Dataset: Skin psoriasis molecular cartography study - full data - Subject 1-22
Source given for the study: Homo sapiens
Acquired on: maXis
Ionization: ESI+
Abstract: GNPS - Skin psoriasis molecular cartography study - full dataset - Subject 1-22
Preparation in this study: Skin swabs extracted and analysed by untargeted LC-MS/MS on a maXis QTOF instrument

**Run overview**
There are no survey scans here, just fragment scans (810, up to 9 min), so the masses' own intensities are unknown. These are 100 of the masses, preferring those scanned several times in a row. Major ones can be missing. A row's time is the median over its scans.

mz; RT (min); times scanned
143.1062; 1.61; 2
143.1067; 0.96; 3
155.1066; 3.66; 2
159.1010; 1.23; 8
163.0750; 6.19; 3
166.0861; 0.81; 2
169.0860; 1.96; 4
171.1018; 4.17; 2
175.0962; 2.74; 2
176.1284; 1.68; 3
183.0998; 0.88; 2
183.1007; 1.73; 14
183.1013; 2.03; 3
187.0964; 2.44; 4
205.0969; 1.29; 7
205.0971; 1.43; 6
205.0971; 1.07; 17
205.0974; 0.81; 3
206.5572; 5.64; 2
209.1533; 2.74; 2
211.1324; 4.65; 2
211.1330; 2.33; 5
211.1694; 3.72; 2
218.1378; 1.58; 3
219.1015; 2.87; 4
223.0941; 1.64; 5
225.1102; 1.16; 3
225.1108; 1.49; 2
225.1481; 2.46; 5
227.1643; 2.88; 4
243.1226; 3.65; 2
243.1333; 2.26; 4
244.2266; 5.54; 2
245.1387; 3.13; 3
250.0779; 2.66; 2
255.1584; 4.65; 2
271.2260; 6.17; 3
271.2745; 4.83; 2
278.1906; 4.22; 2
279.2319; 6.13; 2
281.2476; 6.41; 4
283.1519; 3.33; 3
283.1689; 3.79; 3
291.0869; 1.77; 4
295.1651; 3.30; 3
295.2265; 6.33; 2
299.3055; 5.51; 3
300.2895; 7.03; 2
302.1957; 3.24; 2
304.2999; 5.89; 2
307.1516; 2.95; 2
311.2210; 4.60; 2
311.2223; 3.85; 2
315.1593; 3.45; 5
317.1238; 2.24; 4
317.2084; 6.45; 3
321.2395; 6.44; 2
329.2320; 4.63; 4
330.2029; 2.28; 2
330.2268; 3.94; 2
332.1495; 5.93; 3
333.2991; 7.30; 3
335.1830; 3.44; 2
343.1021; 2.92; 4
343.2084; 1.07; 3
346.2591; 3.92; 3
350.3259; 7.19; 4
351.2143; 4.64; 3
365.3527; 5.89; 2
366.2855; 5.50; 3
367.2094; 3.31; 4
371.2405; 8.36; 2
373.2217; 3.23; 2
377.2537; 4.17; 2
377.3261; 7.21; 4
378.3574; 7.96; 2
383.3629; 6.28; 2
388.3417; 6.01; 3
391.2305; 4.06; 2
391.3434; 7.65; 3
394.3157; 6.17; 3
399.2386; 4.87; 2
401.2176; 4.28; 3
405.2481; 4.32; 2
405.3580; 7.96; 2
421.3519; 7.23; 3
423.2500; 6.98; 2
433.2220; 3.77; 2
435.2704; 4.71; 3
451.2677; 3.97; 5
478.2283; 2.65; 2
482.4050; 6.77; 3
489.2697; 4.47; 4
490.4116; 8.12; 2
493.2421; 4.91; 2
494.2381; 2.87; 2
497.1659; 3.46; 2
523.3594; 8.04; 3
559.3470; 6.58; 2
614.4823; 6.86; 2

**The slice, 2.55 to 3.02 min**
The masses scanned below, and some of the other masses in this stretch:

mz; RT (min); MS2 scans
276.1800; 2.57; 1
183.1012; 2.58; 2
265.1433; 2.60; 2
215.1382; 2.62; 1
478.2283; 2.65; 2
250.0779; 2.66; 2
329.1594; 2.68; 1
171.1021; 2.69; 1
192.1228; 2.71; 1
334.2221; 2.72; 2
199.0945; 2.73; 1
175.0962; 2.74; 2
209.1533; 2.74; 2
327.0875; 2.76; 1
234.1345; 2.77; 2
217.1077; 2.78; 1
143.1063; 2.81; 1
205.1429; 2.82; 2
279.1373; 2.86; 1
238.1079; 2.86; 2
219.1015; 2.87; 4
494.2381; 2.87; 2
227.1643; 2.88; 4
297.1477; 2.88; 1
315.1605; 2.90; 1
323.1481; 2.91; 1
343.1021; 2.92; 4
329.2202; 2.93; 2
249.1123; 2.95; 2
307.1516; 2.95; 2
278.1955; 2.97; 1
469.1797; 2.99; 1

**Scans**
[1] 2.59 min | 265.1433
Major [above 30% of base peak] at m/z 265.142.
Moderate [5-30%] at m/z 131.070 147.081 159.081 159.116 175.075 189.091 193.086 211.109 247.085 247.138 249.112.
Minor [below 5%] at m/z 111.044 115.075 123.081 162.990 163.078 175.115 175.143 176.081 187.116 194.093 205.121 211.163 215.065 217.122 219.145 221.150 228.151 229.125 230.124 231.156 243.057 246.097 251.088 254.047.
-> C15H21O4+; most likely C15H20O4 as [M+H]+. No structure assigned.

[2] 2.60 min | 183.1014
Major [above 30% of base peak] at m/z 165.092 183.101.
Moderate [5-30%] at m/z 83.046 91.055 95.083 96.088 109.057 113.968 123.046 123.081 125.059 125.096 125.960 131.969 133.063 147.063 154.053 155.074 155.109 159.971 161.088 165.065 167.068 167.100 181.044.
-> C10H15O3+; most likely C10H14O3 as [M+H]+. No structure assigned.

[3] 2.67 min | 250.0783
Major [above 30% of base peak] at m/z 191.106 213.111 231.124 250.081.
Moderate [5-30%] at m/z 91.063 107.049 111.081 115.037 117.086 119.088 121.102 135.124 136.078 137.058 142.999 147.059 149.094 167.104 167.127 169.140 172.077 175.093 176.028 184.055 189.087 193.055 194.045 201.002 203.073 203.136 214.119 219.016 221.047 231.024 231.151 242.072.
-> No confident formula. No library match.

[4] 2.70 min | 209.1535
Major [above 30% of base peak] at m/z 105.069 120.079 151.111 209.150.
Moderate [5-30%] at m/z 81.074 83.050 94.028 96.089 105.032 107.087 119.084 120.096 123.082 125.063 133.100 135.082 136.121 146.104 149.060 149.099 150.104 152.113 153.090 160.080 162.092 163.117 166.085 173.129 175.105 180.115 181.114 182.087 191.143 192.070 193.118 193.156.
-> Neutral losses: H2O to 191.143. By mass alone: 83.050 C5H7O+. No confident formula. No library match.

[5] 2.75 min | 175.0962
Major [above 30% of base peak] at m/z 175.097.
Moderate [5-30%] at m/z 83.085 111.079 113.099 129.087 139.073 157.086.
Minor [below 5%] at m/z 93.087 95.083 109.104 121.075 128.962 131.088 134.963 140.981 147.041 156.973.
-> C8H15O4+; most likely C8H14O4 as [M+H]+. No structure assigned.

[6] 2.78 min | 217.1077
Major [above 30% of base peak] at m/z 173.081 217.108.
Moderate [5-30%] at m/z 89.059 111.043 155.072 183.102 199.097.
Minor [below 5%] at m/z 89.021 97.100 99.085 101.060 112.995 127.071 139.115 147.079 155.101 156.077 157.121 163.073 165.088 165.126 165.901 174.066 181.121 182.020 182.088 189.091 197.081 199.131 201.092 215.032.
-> [M+H]+ of C10H16O5; best candidate, uncertain: Lactone G (AA-DEG), O=C1CCCCC(=O)OCCOCCO1. A better scan would help confirm this.
Chance of each structure for C10H16O5 [M+H]+: Lactone G (AA-DEG), O=C1CCCCC(=O)OCCOCCO1 (57%); other (43%)
Annotated peaks: 89.059 C4H9O2+ (loss of C6H8O3); 97.100 C7H13+ (loss of C3H4O5); 101.060 C5H9O2+ (loss of C5H8O3); 111.043 C6H7O2+ (loss of C4H10O3); 173.081 C8H13O4+ (loss of C2H4O); 199.097 C10H15O4+ (loss of H2O); 217.108 C10H17O5+ precursor

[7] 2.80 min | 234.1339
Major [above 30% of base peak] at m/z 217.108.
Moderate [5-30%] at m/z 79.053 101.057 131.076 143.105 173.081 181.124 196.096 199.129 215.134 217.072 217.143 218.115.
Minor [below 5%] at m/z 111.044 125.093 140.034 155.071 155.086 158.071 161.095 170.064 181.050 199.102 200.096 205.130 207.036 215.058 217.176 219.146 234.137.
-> Appears at about the same time as scan 6, and together they fit one molecule, C10H16O5, as [M+H]+ there and [M+NH4]+ here. That would make the ion C10H20NO5+.
Annotated peaks: 79.053 C6H7+; 111.044 C6H7O2+; 173.081 C8H13O4+ (loss of C2H7NO); 217.108 C10H17O5+ (loss of NH3)

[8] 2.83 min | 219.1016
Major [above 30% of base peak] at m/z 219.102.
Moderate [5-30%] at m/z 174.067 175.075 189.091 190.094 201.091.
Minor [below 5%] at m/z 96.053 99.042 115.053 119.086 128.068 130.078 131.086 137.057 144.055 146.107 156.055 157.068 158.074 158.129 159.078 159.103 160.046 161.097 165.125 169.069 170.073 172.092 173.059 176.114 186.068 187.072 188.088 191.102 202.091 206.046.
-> C13H15O3+; most likely C13H14O3 as [M+H]+. No structure assigned.
Annotated peaks: 131.086 C10H11+ (loss of C3H4O3); 161.097 C11H13O+ (loss of C2H2O2); 173.059 C11H9O2+ (loss of C2H6O); 174.067 C11H10O2+•; 175.075 C11H11O2+ (loss of C2H4O); 189.091 C12H13O2+ (loss of CH2O); 201.091 C13H13O2+ (loss of H2O); 219.102 C13H15O3+ precursor

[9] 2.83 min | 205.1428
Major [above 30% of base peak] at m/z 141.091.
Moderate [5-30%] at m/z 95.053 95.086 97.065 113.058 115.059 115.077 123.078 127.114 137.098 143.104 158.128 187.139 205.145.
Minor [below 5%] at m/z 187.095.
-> C10H21O4+; most likely C10H20O4 as [M+H]+. No structure assigned. A better scan would help confirm this.
Annotated peaks: 95.086 C7H11+; 97.065 C6H9O+; 141.091 C8H13O2+; 205.145 C10H21O4+ precursor

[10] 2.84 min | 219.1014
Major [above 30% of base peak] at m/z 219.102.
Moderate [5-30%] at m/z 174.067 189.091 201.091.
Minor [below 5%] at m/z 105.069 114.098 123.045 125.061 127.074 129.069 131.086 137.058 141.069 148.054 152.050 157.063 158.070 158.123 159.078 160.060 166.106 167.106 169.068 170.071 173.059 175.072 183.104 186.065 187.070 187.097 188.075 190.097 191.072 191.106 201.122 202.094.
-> C13H15O3+; most likely C13H14O3 as [M+H]+. No structure assigned.
Annotated peaks: 129.069 C10H9+ (loss of C3H6O3); 131.086 C10H11+ (loss of C3H4O3); 141.069 C11H9+ (loss of C2H6O3); 170.071 C12H10O+•; 173.059 C11H9O2+ (loss of C2H6O); 174.067 C11H10O2+•; 189.091 C12H13O2+ (loss of CH2O); 191.106 C12H15O2+ (loss of CO); 201.091 C13H13O2+ (loss of H2O); 219.102 C13H15O3+ precursor

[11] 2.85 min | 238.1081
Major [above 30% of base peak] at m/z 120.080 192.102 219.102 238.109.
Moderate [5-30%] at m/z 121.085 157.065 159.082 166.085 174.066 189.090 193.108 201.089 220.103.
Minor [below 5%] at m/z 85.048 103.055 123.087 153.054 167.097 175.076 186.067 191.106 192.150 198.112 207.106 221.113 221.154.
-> [M+H]+ of C12H15NO4; best candidate, uncertain: N-lactoyl-phenylalanine, CC(O)C(=O)NC(Cc1ccccc1)C(=O)O. Likely class: Carboxylic acids and derivatives.
Chance of each structure for C12H15NO4 [M+H]+: N-lactoyl-phenylalanine, CC(O)C(=O)NC(Cc1ccccc1)C(=O)O (62%); other (38%)
Annotated peaks: 120.080 C8H10N+ (loss of C4H6O4); 157.065 C11H9O+; 175.076 C11H11O2+ (loss of CH5NO2); 192.102 C11H14NO2+ (loss of CH2O2); 238.109 C12H16NO4+ precursor

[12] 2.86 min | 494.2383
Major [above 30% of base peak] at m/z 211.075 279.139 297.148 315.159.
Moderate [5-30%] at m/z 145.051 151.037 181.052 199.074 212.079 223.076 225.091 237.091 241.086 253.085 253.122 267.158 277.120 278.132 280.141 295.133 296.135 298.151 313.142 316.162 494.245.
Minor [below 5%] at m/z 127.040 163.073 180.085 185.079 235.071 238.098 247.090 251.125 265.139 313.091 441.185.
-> C25H36NO9+; most likely C25H32O9 as [M+NH4]+. No structure assigned.
Annotated peaks: 199.074 C13H11O2+; 211.075 C14H11O2+; 223.076 C15H11O2+; 225.091 C15H13O2+; 237.091 C16H13O2+; 241.086 C15H13O3+; 253.085 C16H13O3+; 253.122 C17H17O2+; 267.158 C15H23O4+; 297.148 C19H21O3+ (loss of C6H15NO6); 313.091 C14H17O8+ (loss of C11H19NO); 313.142 C19H21O4+ (loss of C6H15NO5); 315.159 C19H23O4+ (loss of C6H13NO5)

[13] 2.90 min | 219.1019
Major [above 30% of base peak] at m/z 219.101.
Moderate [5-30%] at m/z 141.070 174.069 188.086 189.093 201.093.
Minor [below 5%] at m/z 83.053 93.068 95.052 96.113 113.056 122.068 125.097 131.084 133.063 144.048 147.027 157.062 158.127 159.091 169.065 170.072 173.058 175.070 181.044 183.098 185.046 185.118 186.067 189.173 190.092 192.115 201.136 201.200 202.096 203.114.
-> The ion is C13H15O3+. A better scan would help confirm this.

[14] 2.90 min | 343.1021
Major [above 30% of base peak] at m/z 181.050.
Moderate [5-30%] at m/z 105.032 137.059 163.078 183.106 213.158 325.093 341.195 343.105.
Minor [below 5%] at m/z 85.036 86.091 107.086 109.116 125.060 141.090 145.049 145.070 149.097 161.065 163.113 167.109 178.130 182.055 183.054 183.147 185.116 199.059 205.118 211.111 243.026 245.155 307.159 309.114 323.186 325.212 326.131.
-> Ion formula probably C15H19O9+. A better scan would help confirm this.
Annotated peaks: 105.032 C7H5O+; 137.059 C8H9O2+; 181.050 C9H9O4+ (loss of C6H10O5); 199.059 C9H11O5+ (loss of C6H8O4); 325.093 C15H17O8+ (loss of H2O); 343.105 C15H19O9+ precursor

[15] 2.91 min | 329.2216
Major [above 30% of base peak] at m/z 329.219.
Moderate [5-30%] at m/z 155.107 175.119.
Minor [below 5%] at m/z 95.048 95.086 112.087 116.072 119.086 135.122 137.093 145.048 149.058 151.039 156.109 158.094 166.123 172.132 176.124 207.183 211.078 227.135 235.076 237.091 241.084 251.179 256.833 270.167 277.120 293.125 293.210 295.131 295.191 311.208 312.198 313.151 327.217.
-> By mass alone: 166.123 C10H16NO+, 119.086 C9H11+, 95.086 C7H11+. No confident formula. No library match.

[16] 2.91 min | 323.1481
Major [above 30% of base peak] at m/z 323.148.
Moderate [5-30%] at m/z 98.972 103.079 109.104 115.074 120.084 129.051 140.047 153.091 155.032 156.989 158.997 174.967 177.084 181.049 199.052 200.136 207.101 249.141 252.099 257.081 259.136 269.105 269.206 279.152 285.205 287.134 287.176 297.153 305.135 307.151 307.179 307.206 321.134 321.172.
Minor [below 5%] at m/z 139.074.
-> Ion formula probably C17H23O6+.

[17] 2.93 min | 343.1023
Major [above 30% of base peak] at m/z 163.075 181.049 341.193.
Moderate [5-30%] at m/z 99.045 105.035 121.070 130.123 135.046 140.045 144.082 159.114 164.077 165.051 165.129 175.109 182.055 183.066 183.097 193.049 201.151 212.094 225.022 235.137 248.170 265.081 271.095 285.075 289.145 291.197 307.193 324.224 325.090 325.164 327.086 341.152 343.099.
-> Ion formula probably C15H19O9+.
Annotated peaks: 99.045 C5H7O2+; 105.035 C7H5O+; 163.075 C10H11O2+ (loss of C5H8O7); 181.049 C9H9O4+ (loss of C6H10O5); 183.066 C9H11O4+ (loss of C6H8O5); 193.049 C10H9O4+ (loss of C5H10O5); 225.022 C6H9O9+ (loss of C9H10); 325.090 C15H17O8+ (loss of H2O); 343.099 C15H19O9+ precursor

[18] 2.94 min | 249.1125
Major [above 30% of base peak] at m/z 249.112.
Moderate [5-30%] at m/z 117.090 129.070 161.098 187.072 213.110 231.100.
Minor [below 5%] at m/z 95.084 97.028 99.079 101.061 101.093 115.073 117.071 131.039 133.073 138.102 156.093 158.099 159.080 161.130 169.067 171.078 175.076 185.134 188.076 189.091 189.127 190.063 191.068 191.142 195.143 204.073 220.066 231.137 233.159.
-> Ion formula probably C14H17O4+.

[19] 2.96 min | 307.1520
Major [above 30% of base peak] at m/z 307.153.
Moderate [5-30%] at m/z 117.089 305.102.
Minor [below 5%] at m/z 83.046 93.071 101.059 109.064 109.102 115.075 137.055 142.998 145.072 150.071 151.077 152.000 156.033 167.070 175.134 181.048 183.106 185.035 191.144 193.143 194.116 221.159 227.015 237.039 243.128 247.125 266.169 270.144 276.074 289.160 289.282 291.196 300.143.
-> Ion formula probably C15H24NaO5+. A better scan would help confirm this.

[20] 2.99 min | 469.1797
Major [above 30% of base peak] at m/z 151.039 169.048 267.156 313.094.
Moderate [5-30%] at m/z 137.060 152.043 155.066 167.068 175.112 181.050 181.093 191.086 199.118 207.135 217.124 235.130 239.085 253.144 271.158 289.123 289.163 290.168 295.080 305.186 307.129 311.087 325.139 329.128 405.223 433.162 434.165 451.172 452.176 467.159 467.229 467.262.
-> Neutral losses: C6H10O5 to 307.129. Formula candidates: C21H29N2O10+, score 0.36. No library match.

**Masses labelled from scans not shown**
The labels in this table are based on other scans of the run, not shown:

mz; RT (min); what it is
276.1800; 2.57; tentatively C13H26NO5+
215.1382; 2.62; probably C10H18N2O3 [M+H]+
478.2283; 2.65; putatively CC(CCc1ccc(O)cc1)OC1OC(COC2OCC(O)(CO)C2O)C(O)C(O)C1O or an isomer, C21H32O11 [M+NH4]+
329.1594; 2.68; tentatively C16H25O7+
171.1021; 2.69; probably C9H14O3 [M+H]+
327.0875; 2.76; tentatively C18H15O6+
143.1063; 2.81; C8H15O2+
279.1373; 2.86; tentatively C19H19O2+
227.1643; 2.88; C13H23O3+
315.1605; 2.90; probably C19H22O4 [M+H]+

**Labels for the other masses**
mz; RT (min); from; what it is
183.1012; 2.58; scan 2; probably C10H14O3 [M+H]+
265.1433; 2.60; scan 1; probably C15H20O4 [M+H]+
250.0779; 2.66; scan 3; unlabelled
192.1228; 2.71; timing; probably [M+NH4]+ of the molecule that gives 175.0962 (C8H14O4)
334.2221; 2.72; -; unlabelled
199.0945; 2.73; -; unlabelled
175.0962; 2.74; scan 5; probably C8H14O4 [M+H]+
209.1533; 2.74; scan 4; unlabelled
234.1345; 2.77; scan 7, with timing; probably [M+NH4]+ of the molecule that gives 217.1077 (tentatively Lactone G (AA-DEG)), usually a lab contaminant
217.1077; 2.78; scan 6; tentatively Lactone G (AA-DEG), C10H16O5 [M+H]+, usually a lab contaminant
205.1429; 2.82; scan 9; probably C10H20O4 [M+H]+
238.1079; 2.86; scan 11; tentatively N-lactoyl-phenylalanine, C12H15NO4 [M+H]+
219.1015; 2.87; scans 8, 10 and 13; probably C13H14O3 [M+H]+
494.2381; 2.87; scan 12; probably C25H32O9 [M+NH4]+
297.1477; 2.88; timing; probably [M+H-H2O]+ of the molecule that gives 315.1605 (C19H22O4)
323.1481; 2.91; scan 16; tentatively C17H23O6+
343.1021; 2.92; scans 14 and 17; tentatively C15H19O9+
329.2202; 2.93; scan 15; unlabelled
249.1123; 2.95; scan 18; tentatively C14H17O4+
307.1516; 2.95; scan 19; tentatively C15H24NaO5+
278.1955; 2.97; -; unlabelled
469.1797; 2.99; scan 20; unlabelled

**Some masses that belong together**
- At 2.74 min, 2 masses probably come from one molecule, C8H14O4: 175.0962 [M+H]+ and 192.1228 [M+NH4]+.
- At 2.78 min, 2 masses probably come from one molecule, tentatively Lactone G (AA-DEG) (C10H16O5), usually a lab contaminant: 217.1077 [M+H]+ and 234.1345 [M+NH4]+.
- At 2.90 min, 2 masses probably come from one molecule, C19H22O4: 315.1605 [M+H]+ and 297.1477 [M+H-H2O]+.